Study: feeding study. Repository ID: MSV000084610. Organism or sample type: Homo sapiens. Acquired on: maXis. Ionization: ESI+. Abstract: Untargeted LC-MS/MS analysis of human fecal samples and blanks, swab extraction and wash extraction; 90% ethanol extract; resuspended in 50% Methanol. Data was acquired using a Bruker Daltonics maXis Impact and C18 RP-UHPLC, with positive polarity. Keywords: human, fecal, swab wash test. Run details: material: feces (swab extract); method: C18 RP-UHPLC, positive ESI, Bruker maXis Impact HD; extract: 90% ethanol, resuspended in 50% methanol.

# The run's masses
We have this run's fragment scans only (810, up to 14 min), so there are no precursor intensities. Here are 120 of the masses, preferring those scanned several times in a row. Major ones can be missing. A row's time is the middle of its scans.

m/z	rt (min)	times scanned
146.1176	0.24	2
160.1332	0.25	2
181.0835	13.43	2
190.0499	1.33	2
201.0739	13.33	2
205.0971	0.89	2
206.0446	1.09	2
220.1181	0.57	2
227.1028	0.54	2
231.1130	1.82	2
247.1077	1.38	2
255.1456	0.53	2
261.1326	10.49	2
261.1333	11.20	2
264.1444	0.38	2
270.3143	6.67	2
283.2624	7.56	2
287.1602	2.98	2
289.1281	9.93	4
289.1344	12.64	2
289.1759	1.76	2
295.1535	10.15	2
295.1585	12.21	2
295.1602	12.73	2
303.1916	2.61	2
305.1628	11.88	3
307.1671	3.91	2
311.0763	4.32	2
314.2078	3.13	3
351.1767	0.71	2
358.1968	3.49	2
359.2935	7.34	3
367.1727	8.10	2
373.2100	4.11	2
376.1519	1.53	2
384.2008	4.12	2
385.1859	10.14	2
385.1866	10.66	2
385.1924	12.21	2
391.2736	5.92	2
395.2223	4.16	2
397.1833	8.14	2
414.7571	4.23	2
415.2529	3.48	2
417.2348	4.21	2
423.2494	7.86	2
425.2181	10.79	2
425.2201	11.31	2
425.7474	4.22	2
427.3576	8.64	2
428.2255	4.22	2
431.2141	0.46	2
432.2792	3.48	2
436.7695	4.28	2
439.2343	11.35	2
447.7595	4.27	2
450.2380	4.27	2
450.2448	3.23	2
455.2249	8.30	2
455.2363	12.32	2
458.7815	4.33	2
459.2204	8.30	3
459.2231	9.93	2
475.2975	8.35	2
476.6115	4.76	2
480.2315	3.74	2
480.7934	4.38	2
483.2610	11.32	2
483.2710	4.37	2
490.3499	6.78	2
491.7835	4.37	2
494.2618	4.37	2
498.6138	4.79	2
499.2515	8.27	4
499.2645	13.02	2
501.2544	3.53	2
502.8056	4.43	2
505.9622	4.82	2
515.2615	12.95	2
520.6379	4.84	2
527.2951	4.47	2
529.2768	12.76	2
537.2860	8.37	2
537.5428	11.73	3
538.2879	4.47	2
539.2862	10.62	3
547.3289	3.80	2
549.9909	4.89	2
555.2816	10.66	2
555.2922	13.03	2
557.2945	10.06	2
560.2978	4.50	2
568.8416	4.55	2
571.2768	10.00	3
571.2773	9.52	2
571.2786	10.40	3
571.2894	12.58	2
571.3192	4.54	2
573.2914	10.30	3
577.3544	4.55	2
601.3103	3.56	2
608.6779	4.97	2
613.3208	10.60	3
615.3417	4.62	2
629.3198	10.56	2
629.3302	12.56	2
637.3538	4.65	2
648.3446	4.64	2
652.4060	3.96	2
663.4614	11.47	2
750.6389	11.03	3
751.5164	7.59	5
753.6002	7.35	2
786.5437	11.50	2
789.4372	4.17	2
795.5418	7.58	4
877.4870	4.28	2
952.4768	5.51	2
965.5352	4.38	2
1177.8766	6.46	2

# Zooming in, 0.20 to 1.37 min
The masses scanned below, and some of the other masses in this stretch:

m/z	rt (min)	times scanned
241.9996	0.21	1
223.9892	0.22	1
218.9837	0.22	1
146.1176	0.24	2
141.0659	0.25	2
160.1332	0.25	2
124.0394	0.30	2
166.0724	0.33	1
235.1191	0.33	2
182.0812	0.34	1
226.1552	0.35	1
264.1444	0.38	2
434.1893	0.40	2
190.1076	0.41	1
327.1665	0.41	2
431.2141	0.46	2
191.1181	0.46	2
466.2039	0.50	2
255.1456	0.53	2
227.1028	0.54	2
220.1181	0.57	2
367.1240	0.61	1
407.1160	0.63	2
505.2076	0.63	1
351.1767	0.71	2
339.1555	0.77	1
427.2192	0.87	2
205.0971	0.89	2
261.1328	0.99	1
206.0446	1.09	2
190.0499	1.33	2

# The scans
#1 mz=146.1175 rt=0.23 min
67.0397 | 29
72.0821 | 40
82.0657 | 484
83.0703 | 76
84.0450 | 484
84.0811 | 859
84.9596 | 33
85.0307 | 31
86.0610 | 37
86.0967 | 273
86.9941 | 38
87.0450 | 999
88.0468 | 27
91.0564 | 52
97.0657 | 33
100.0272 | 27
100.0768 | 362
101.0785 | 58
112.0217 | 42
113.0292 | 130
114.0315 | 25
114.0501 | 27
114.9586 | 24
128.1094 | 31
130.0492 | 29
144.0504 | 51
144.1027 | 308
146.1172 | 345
Best ion formula, uncertain: C7H16NO2+. A better scan would help confirm this. Estimated probability 0.55.
Fragment ions: 72.0821 C4H10N+ (C3H6O2 lost) | 82.0657 C5H8N+ | 84.0450 C4H6NO+ | 84.0811 C5H10N+ (C2H6O2 lost) | 86.0967 C5H12N+ (C2H4O2 lost) | 87.0450 C4H7O2+ (C3H9N lost) | 100.0768 C5H10NO+ (C2H6O lost) | 146.1172 C7H16NO2+ (precursor)

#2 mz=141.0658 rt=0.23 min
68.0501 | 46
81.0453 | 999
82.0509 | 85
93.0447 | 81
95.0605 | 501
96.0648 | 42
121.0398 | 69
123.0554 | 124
Likely imidazole propionate, O=C(O)CCc1c[nH]cn1 (C6H8N2O2, [M+H]+). Estimated probability 0.71. Class: Azoles.
Fragment ions: 68.0501 C4H6N+ (C2H3NO2 lost) | 81.0453 C4H5N2+ (piece *Cc1c[nH]cn1) | 93.0447 C5H5N2+ (CH4O2 lost) | 95.0605 C5H7N2+ (CH2O2 lost) | 123.0554 C6H7N2O+ (H2O lost)
Ranked candidates for C6H8N2O2 [M+H]+: imidazole propionate, O=C(O)CCc1c[nH]cn1 0.71 | none of these 0.29

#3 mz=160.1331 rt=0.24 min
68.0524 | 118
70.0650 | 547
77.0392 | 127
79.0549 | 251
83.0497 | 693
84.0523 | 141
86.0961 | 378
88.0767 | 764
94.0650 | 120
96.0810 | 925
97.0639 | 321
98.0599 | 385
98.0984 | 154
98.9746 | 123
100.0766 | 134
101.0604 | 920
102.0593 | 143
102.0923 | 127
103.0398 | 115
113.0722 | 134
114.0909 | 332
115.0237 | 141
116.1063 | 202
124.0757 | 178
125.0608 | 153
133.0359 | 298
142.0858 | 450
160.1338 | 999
The ion is C8H18NO2+. Estimated probability 0.99.
Fragment ions: 70.0650 C4H8N+ (C4H10O2 lost) | 77.0392 C6H5+ | 79.0549 C6H7+ | 83.0497 C5H7O+ | 86.0961 C5H12N+ (C3H6O2 lost) | 88.0767 C4H10NO+ (C4H8O lost) | 94.0650 C6H8N+ | 96.0810 C6H10N+ | 97.0639 C6H9O+ | 98.0599 C5H8NO+ | 100.0766 C5H10NO+ (C3H8O lost) | 101.0604 C5H9O2+ (C3H9N lost) | 102.0923 C5H12NO+ (C3H6O lost) | 114.0909 C6H12NO+ (C2H6O lost) | 116.1063 C6H14NO+ (C2H4O lost) | 160.1338 C8H18NO2+ (precursor)

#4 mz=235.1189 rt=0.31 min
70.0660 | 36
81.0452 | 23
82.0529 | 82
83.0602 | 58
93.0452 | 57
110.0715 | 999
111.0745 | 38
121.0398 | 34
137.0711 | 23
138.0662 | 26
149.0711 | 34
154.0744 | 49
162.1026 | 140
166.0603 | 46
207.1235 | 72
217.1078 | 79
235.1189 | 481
Likely Cyclo(his-pro), O=C1C(Cc2cnc[nH]2)N=C(O)C2CCCN12 (C11H14N4O2, [M+H]+). Estimated probability 0.89. Class: Carboxylic acids and derivatives.
Fragment ions: 83.0602 C4H7N2+ (piece *Cc1cnc[nH]1) | 93.0452 C5H5N2+ | 110.0715 C5H8N3+ histidine immonium | 162.1026 C9H12N3+ (C2H3NO2 lost) | 166.0603 C7H8N3O2+ (C4H7N lost) | 207.1235 C10H15N4O+ (CO lost) | 217.1078 C11H13N4O+ (H2O lost) | 235.1189 C11H15N4O2+ (precursor)
Ranked candidates for C11H14N4O2 [M+H]+: Cyclo(his-pro), O=C1C(Cc2cnc[nH]2)N=C(O)C2CCCN12 0.89 | none of these 0.11

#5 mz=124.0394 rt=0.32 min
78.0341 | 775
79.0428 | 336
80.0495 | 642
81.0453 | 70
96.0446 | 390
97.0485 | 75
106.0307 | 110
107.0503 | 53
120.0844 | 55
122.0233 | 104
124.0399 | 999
Likely nicotinic acid, O=C(O)c1cccnc1 (C6H5NO2, [M+H]+). Estimated probability 0.88. Class: Pyridines and derivatives.
Fragment ions: 78.0341 C5H4N+ (CH2O2 lost) | 80.0495 C5H6N+ (CO2 lost) | 96.0446 C5H6NO+ (CO lost) | 124.0399 C6H6NO2+ (precursor)
Ranked candidates for C6H5NO2 [M+H]+: nicotinic acid, O=C(O)c1cccnc1 0.88 | none of these 0.12

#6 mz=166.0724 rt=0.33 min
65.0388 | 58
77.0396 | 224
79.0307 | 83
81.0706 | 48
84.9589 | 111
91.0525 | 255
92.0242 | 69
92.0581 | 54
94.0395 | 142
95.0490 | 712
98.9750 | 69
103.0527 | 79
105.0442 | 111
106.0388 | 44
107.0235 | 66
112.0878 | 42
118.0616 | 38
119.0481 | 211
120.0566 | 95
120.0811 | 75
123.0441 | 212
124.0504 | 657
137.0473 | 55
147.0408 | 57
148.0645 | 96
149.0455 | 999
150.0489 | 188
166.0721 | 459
C6H8N5O+; most likely C6H7N5O as [M+H]+. No structure assigned. Estimated probability 0.95. Class: Imidazopyrimidines.
Fragment ions: 79.0307 C4H3N2+ (C2H5N3O lost) | 92.0242 C4H2N3+ (C2H6N2O lost) | 94.0395 C4H4N3+ (C2H4N2O lost) | 106.0388 C5H4N3+ (CH4N2O lost) | 107.0235 C5H3N2O+ (CH5N3 lost) | 124.0504 C5H6N3O+ (CH2N2 lost) | 137.0473 C5H5N4O+ (CH3N lost) | 149.0455 C6H5N4O+ (NH3 lost) | 166.0721 C6H8N5O+ (precursor)
Ranked candidates for C6H7N5O [M+H]+: 7-MeG, Cn1cnc2nc(N)nc(O)c21 0.33 | 1-Methylguanine, Cn1c(N)nc2nc[nH]c2c1=O 0.05 | none of these 0.62

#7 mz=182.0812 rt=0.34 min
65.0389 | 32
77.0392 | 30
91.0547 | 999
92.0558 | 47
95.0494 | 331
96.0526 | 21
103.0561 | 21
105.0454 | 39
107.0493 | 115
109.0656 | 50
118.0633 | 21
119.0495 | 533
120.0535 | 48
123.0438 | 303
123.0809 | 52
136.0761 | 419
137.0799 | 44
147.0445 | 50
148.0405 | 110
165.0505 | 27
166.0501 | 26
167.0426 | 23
Likely Tyrosine, NC(Cc1ccc(O)cc1)C(=O)O (C9H11NO3, [M+H]+). Estimated probability 0.89. Class: Carboxylic acids and derivatives.
Fragment ions: 91.0547 C7H7+ benzyl/tropylium | 95.0494 C6H7O+ (piece *c1ccc(O)cc1) | 107.0493 C7H7O+ hydroxybenzyl | 109.0656 C7H9O+ (piece *Cc1ccc(O)cc1) | 119.0495 C8H7O+ (CH5NO2 lost) | 123.0438 C7H7O2+ (C2H5NO lost) | 123.0809 C8H11O+ (CHNO2 lost) | 136.0761 C8H10NO+ tyrosine immonium | 147.0445 C9H7O2+ (H2O + NH3 lost) | 148.0405 C8H6NO2+
Ranked candidates for C9H11NO3 [M+H]+: Tyrosine, NC(Cc1ccc(O)cc1)C(=O)O 0.89 | none of these 0.11

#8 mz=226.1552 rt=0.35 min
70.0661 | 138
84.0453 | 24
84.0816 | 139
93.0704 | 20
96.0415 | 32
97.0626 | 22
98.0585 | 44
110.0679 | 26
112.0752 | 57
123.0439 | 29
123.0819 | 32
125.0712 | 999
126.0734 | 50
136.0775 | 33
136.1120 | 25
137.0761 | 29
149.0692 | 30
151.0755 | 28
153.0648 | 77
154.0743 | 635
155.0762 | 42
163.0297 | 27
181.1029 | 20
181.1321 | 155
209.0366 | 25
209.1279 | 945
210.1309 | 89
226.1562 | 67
C11H20N3O2+; most likely C11H19N3O2 as [M+H]+. No structure assigned. Estimated probability 0.80. Class: Carboxylic acids and derivatives.
Fragment ions: 70.0661 C4H8N+ | 84.0816 C5H10N+ | 98.0585 C5H8NO+ | 112.0752 C6H10NO+ | 125.0712 C6H9N2O+ | 153.0648 C7H9N2O2+ (C4H11N lost) | 181.1321 C10H17N2O+ (CH3NO lost) | 209.1279 C11H17N2O2+ (NH3 lost) | 226.1562 C11H20N3O2+ (precursor)

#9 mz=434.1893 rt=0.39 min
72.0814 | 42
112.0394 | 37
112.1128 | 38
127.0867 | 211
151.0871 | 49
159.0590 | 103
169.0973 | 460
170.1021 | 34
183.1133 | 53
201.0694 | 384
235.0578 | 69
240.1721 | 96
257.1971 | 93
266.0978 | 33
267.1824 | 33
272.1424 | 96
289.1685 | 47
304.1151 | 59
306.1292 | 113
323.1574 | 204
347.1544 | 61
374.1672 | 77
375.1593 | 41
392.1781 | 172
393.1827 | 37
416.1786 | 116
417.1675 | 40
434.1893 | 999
C17H32N5O4S2+; most likely C17H31N5O4S2 as [M+H]+. No structure assigned. A better scan would help confirm this. Estimated probability 0.79.
Fragment ions: 72.0814 C4H10N+ | 112.0394 C5H6NO2+ | 112.1128 C7H14N+ | 127.0867 C6H11N2O+ | 151.0871 C8H11N2O+ | 159.0590 C6H11N2OS+ | 169.0973 C8H13N2O2+ | 183.1133 C9H15N2O2+ | 240.1721 C12H22N3O2+ | 257.1971 C12H25N4O2+ | 272.1424 C12H22N3O2S+ | 304.1151 C12H22N3O2S2+ | 323.1574 C12H27N4O2S2+ | 374.1672 C15H28N5O2S2+ (C2H4O2 lost) | 392.1781 C15H30N5O3S2+ (C2H2O lost) | 416.1786 C17H30N5O3S2+ (H2O lost) | 434.1893 C17H32N5O4S2+ (precursor)

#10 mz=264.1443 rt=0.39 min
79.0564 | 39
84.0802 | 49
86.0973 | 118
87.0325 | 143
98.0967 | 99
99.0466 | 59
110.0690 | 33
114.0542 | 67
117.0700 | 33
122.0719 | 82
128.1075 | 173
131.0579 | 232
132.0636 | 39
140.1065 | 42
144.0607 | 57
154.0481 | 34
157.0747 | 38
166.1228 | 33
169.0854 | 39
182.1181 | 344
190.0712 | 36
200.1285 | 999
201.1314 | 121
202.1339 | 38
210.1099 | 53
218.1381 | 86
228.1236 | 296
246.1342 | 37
C11H22NO6+; most likely C11H21NO6 as [M+H]+. No structure assigned. Estimated probability 0.97. Class: Carboxylic acids and derivatives.
Fragment ions: 84.0802 C5H10N+ | 86.0973 C5H12N+ | 98.0967 C6H12N+ | 114.0542 C5H8NO2+ | 128.1075 C7H14NO+ | 140.1065 C8H14NO+ | 182.1181 C10H16NO2+ | 200.1285 C10H18NO3+ (CH2O2 + H2O lost) | 218.1381 C10H20NO4+ (CH2O2 lost) | 228.1236 C11H18NO4+ (2 H2O lost)
Ranked candidates for C11H21NO6 [M+H]+: CC(C)CC(NCC(=O)C(O)C(O)CO)C(=O)O 0.19 | CC(C)CC(NCC1(O)OCC(O)C1O)C(=O)O (in silico) 0.16 | none of these 0.65

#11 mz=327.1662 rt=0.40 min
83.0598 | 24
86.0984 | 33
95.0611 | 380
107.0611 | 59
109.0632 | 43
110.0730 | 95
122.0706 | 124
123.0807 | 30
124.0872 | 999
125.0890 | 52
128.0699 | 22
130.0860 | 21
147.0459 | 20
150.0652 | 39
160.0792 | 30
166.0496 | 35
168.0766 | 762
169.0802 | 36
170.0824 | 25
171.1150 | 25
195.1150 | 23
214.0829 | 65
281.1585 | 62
C14H23N4O5+; most likely C14H22N4O5 as [M+H]+. No structure assigned. Estimated probability 0.96. Class: Carboxylic acids and derivatives.
Fragment ions: 95.0611 C5H7N2+ | 107.0611 C6H7N2+ | 122.0706 C6H8N3+ | 124.0872 C6H10N3+ | 168.0766 C7H10N3O2+ | 214.0829 C8H12N3O4+ | 281.1585 C13H21N4O3+ (CH2O2 lost)
Ranked candidates for C14H22N4O5 [M+H]+: CC(C)CC(NC(=O)C(Cc1cnc[nH]1)NCC(=O)O)C(=O)O 0.12 | CCC(C)C(NC(=O)C(Cc1cnc[nH]1)NCC(=O)O)C(=O)O (in silico) 0.05 | CC(C)CC(NC(=O)CNC(Cc1cnc[nH]1)C(=O)O)C(=O)O (in silico) 0.03 | none of these 0.80

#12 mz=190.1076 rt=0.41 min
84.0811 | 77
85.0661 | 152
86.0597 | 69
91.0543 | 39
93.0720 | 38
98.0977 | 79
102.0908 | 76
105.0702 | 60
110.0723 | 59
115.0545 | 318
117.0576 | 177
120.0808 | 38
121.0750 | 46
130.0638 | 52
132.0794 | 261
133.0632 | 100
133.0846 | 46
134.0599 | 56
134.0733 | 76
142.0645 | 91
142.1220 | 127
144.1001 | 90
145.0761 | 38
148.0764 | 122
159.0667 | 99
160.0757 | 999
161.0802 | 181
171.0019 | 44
Best ion formula, uncertain: C8H16NO4+. A better scan would help confirm this. Some main peaks are unassigned, so the spectrum may be mixed.

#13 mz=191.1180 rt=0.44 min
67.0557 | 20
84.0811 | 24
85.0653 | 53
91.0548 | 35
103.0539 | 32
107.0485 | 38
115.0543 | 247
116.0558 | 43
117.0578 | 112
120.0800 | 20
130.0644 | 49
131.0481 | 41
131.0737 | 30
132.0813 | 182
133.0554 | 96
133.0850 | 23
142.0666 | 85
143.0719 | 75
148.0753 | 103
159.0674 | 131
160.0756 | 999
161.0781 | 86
C11H15N2O+; most likely C11H14N2O as [M+H]+. No structure assigned. Estimated probability 0.99. Class: Indoles and derivatives.
Fragment ions: 85.0653 C5H9O+ | 115.0543 C9H7+ (C2H8N2O lost) | 130.0644 C9H8N+ (C2H7NO lost) | 131.0481 C9H7O+ (C2H8N2 lost) | 132.0813 C9H10N+ (C2H5NO lost) | 142.0666 C10H8N+ | 148.0753 C9H10NO+ (C2H5N lost) | 160.0756 C10H10NO+ (CH5N lost)
Ranked candidates for C11H14N2O [M+H]+: N-Methylserotonin, CNCCc1c[nH]c2ccc(O)cc12 0.41 | Norpsilocin, CNCCc1c[nH]c2cccc(O)c12 0.08 | none of these 0.51

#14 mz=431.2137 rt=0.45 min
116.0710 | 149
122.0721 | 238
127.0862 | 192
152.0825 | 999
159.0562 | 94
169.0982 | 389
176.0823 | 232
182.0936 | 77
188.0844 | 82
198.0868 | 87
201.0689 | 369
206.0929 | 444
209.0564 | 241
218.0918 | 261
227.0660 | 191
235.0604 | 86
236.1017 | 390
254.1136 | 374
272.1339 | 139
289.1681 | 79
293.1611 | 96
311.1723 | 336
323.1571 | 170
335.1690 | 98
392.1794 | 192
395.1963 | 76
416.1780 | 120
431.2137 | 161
Best ion formula, uncertain: C18H31N4O8+. Estimated probability 0.50.
Fragment ions: 116.0710 C5H10NO2+ | 122.0721 C6H8N3+ | 127.0862 C6H11N2O+ | 152.0825 C7H10N3O+ | 159.0562 C9H7N2O+ | 169.0982 C8H13N2O2+ | 176.0823 C9H10N3O+ | 198.0868 C8H12N3O3+ | 201.0689 C16H9+ | 206.0929 C10H12N3O2+ | 209.0564 C9H9N2O4+ | 218.0918 C11H12N3O2+ | 227.0660 C9H11N2O5+ | 236.1017 C11H14N3O3+ | 254.1136 C11H16N3O4+ | 272.1339 C9H22NO8+ | 289.1681 C15H21N4O2+ | 395.1963 C18H27N4O6+ (2 H2O lost) | 431.2137 C18H31N4O8+ (precursor)

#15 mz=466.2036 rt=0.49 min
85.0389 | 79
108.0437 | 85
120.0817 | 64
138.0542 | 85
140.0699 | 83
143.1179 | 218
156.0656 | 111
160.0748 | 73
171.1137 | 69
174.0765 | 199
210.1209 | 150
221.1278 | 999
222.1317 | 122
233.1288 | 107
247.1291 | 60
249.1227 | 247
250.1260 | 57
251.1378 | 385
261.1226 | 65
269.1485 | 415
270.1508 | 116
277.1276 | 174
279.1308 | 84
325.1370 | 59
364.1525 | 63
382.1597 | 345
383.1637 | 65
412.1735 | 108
Best ion formula, uncertain: C18H32N3O11+. Estimated probability 0.52.
Fragment ions: 85.0389 C3H5N2O+ | 108.0437 C6H6NO+ | 120.0817 C8H10N+ | 138.0542 C7H8NO2+ | 140.0699 C7H10NO2+ | 143.1179 C7H15N2O+ | 156.0656 C7H10NO3+ | 160.0748 C10H10NO+ | 171.1137 C8H15N2O2+ | 174.0765 C7H12NO4+ | 221.1278 C12H17N2O2+ | 233.1288 C13H17N2O2+ | 247.1291 C10H19N2O5+ | 249.1227 C13H17N2O3+ | 251.1378 C13H19N2O3+ | 269.1485 C13H21N2O4+ | 277.1276 C12H21O7+ | 325.1370 C15H21N2O6+ | 382.1597 C17H24N3O7+ | 412.1735 C18H26N3O8+ (3 H2O lost)

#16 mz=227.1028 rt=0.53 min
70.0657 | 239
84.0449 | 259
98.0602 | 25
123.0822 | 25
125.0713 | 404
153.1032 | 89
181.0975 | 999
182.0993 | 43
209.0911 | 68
[M+H]+ of C10H14N2O4; a weak lead is Cyclo(Pro-Glu), O=C(O)CCC1NC(=O)C2CCCN2C1=O or something close to it. Estimated probability 0.54. Class: Carboxylic acids and derivatives.
Fragment ions: 70.0657 C4H8N+ | 84.0449 C4H6NO+ | 125.0713 C6H9N2O+ | 153.1032 C8H13N2O+ (C2H2O3 lost) | 181.0975 C9H13N2O2+ (CH2O2 lost) | 209.0911 C10H13N2O3+ (H2O lost)

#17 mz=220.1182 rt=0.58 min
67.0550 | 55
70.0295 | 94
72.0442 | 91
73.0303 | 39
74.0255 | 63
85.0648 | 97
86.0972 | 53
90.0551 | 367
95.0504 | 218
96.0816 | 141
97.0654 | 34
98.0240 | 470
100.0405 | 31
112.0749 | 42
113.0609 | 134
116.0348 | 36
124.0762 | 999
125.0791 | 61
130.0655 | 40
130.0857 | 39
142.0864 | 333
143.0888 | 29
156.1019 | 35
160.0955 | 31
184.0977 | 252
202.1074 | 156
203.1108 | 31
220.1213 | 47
C9H17NO5, seen as [M+H]+; assigned to pantothenic acid, CC(C)(CO)C(O)C(=O)NCCC(=O)O. Estimated probability 0.94. Class: Organooxygen compounds.
Fragment ions: 67.0550 C5H7+ | 70.0295 C3H4NO+ | 72.0442 C3H6NO+ | 85.0648 C5H9O+ | 86.0972 C5H12N+ | 90.0551 C3H8NO2+ | 95.0504 C6H7O+ | 96.0816 C6H10N+ | 98.0240 C4H4NO2+ | 112.0749 C6H10NO+ | 113.0609 C6H9O2+ | 124.0762 C7H10NO+ | 142.0864 C7H12NO2+ (C2H6O3 lost) | 184.0977 C9H14NO3+ (2 H2O lost) | 202.1074 C9H16NO4+ (H2O lost)
Ranked candidates for C9H17NO5 [M+H]+: pantothenic acid, CC(C)(CO)C(O)C(=O)NCCC(=O)O 0.94 | none of these 0.06

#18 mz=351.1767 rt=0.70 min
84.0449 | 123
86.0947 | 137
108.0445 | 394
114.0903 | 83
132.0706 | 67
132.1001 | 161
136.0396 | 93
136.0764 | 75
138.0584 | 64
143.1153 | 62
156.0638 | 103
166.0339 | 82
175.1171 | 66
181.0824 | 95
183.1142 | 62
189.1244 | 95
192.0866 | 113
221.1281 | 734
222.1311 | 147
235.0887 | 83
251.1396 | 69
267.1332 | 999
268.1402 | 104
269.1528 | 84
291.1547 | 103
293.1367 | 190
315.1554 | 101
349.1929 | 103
C14H27N2O8+; most likely C14H26N2O8 as [M+H]+. No structure assigned. Estimated probability 0.92. Class: Carboxylic acids and derivatives.
Fragment ions: 84.0449 C4H6NO+ | 86.0947 C5H12N+ | 108.0445 C6H6NO+ | 114.0903 C6H12NO+ | 132.1001 C6H14NO2+ | 136.0396 C7H6NO2+ | 136.0764 C8H10NO+ | 156.0638 C7H10NO3+ | 166.0339 C4H8NO6+ | 181.0824 C5H13N2O5+ | 183.1142 C9H15N2O2+ | 189.1244 C8H17N2O3+ | 192.0866 C7H14NO5+ | 221.1281 C12H17N2O2+ | 251.1396 C13H19N2O3+ | 267.1332 C13H19N2O4+ | 268.1402 C10H22NO7+ (C4H5NO lost) | 291.1547 C12H23N2O6+ (C2H4O2 lost) | 293.1367 C11H21N2O7+ (C3H6O lost) | 315.1554 C14H23N2O6+ (2 H2O lost)
Ranked candidates for C14H26N2O8 [M+H]+: CC(C)CC(NC(=O)CNCC(=O)C(O)C(O)C(O)CO)C(=O)O (in silico) 0.08 | CCC(C)C(NC(=O)CNCC(=O)C(O)C(O)C(O)CO)C(=O)O (in silico) 0.06 | none of these 0.86

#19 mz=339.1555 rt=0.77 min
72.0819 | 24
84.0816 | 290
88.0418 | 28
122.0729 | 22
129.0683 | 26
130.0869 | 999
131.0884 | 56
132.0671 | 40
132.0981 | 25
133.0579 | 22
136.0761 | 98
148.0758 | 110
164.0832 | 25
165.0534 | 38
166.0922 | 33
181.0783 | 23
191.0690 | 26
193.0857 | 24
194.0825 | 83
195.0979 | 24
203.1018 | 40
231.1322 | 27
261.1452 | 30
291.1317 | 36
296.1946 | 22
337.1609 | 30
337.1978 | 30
C16H23N2O6+; most likely C16H22N2O6 as [M+H]+. No structure assigned. Estimated probability 0.95. Class: Carboxylic acids and derivatives.
Fragment ions: 84.0816 C5H10N+ | 130.0869 C6H12NO2+ | 136.0761 C8H10NO+ | 148.0758 C9H10NO+ | 194.0825 C10H12NO3+

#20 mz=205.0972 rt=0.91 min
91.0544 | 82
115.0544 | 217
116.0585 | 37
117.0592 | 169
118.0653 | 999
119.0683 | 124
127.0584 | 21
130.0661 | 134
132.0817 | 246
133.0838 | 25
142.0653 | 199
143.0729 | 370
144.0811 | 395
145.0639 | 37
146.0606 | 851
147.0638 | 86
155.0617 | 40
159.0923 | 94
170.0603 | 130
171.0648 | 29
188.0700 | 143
Likely Tryptophan, NC(Cc1c[nH]c2ccccc12)C(=O)O (C11H12N2O2, [M+H]+). Estimated probability 0.72. Class: Indoles and derivatives.
Fragment ions: 91.0544 C7H7+ | 115.0544 C9H7+ (C2H6N2O2 lost) | 118.0653 C8H8N+ (piece *c1c[nH]c2ccccc12) | 130.0661 C9H8N+ indolylmethyl (quinolinium) | 132.0817 C9H10N+ (piece *Cc1c[nH]c2ccccc12) | 142.0653 C10H8N+ (CH5NO2 lost) | 144.0811 C10H10N+ (CH3NO2 lost) | 146.0606 C9H8NO+ (C2H5NO lost) | 159.0923 C10H11N2+ tryptophan immonium | 170.0603 C11H8NO+ (H2O + NH3 lost) | 188.0700 C11H10NO2+ (NH3 lost)
Ranked candidates for C11H12N2O2 [M+H]+: Tryptophan, NC(Cc1c[nH]c2ccccc12)C(=O)O 0.72 | none of these 0.28

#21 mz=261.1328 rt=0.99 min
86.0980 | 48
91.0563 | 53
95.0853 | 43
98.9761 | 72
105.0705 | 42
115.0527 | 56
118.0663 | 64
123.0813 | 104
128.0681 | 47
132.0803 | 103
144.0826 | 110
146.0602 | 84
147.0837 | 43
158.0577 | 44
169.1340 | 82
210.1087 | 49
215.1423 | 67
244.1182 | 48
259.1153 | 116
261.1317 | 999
Best ion formula, uncertain: C13H17N4O2+. A better scan would help confirm this. Estimated probability 0.63.
Fragment ions: 86.0980 C5H12N+ | 95.0853 C7H11+ | 105.0705 C8H9+ | 115.0527 C9H7+ | 118.0663 C8H8N+ | 123.0813 C8H11O+ | 132.0803 C9H10N+ | 146.0602 C9H8NO+ | 261.1317 C13H17N4O2+ (precursor)
Ranked candidates for C13H16N4O2 [M+H]+: 2-amino-N-(2-amino-2-oxoethyl)-3-(1H-indol-3-yl)propanamide, NC(=O)CNC(=O)C(N)Cc1c[nH]c2ccccc12 0.30 | none of these 0.70

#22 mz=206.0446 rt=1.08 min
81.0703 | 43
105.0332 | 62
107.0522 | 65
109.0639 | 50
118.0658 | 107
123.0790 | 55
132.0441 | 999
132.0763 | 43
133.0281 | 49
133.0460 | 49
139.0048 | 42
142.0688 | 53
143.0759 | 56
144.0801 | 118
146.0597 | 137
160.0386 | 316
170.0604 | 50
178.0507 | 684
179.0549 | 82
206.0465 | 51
Likely xanthurenic acid, O=C(O)c1cc(O)c2cccc(O)c2n1 (C10H7NO4, [M+H]+). Estimated probability 0.72. Class: Quinolines and derivatives.
Fragment ions: 105.0332 C7H5O+ | 118.0658 C8H8N+ (C2O4 lost) | 132.0441 C8H6NO+ (C2H2O3 lost) | 133.0281 C8H5O2+ (C2H3NO2 lost) | 160.0386 C9H6NO2+ (CH2O2 lost) | 178.0507 C9H8NO3+ (CO lost) | 206.0465 C10H8NO4+ (precursor)
Ranked candidates for C10H7NO4 [M+H]+: xanthurenic acid, O=C(O)c1cc(O)c2cccc(O)c2n1 0.72 | none of these 0.28

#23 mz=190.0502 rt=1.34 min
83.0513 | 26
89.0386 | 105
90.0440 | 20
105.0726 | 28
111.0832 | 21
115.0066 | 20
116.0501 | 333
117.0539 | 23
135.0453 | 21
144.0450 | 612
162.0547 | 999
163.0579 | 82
Likely Kynurenic acid, O=C(O)c1cc(=O)c2ccccc2[nH]1 (C10H7NO3, [M+H]+). Estimated probability 0.78. Class: Quinolines and derivatives.
Fragment ions: 89.0386 C7H5+ | 116.0501 C8H6N+ (C2H2O3 lost) | 144.0450 C9H6NO+ (CH2O2 lost) | 162.0547 C9H8NO2+ (CO lost)
Ranked candidates for C10H7NO3 [M+H]+: Kynurenic acid, O=C(O)c1cc(=O)c2ccccc2[nH]1 0.78 | 8-hydroxy-2-quinolinecarboxylic acid, O=C(O)c1ccc2cccc(O)c2n1 0.05 | none of these 0.17

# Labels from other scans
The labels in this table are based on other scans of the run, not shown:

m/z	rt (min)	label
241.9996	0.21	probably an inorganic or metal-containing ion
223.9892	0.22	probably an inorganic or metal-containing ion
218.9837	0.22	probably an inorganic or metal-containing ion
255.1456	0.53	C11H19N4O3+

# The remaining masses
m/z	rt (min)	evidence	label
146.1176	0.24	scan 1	tentatively C7H16NO2+
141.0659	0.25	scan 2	likely imidazole propionate, C6H8N2O2 [M+H]+
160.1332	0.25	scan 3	C8H18NO2+
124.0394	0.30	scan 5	likely nicotinic acid, C6H5NO2 [M+H]+
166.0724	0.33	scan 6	probably C6H7N5O [M+H]+
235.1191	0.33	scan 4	likely Cyclo(his-pro), C11H14N4O2 [M+H]+
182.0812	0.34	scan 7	likely Tyrosine, C9H11NO3 [M+H]+
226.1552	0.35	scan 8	probably C11H19N3O2 [M+H]+
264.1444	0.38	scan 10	probably C11H21NO6 [M+H]+
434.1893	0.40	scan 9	probably C17H31N5O4S2 [M+H]+
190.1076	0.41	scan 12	tentatively C8H16NO4+ (the spectrum may be mixed)
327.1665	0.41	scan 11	probably C14H22N4O5 [M+H]+
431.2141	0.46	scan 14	tentatively C18H31N4O8+
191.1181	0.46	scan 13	probably C11H14N2O [M+H]+
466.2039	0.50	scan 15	tentatively C18H32N3O11+
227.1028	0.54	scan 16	tentatively Cyclo(Pro-Glu) or an isomer, C10H14N2O4 [M+H]+
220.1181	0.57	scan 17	pantothenic acid, C9H17NO5 [M+H]+
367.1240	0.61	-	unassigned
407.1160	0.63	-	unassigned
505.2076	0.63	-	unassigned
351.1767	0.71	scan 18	probably C14H26N2O8 [M+H]+
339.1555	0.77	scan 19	probably C16H22N2O6 [M+H]+
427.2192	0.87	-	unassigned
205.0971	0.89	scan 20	likely Tryptophan, C11H12N2O2 [M+H]+
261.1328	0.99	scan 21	tentatively C13H17N4O2+
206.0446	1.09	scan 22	likely xanthurenic acid, C10H7NO4 [M+H]+
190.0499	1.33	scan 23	likely Kynurenic acid, C10H7NO3 [M+H]+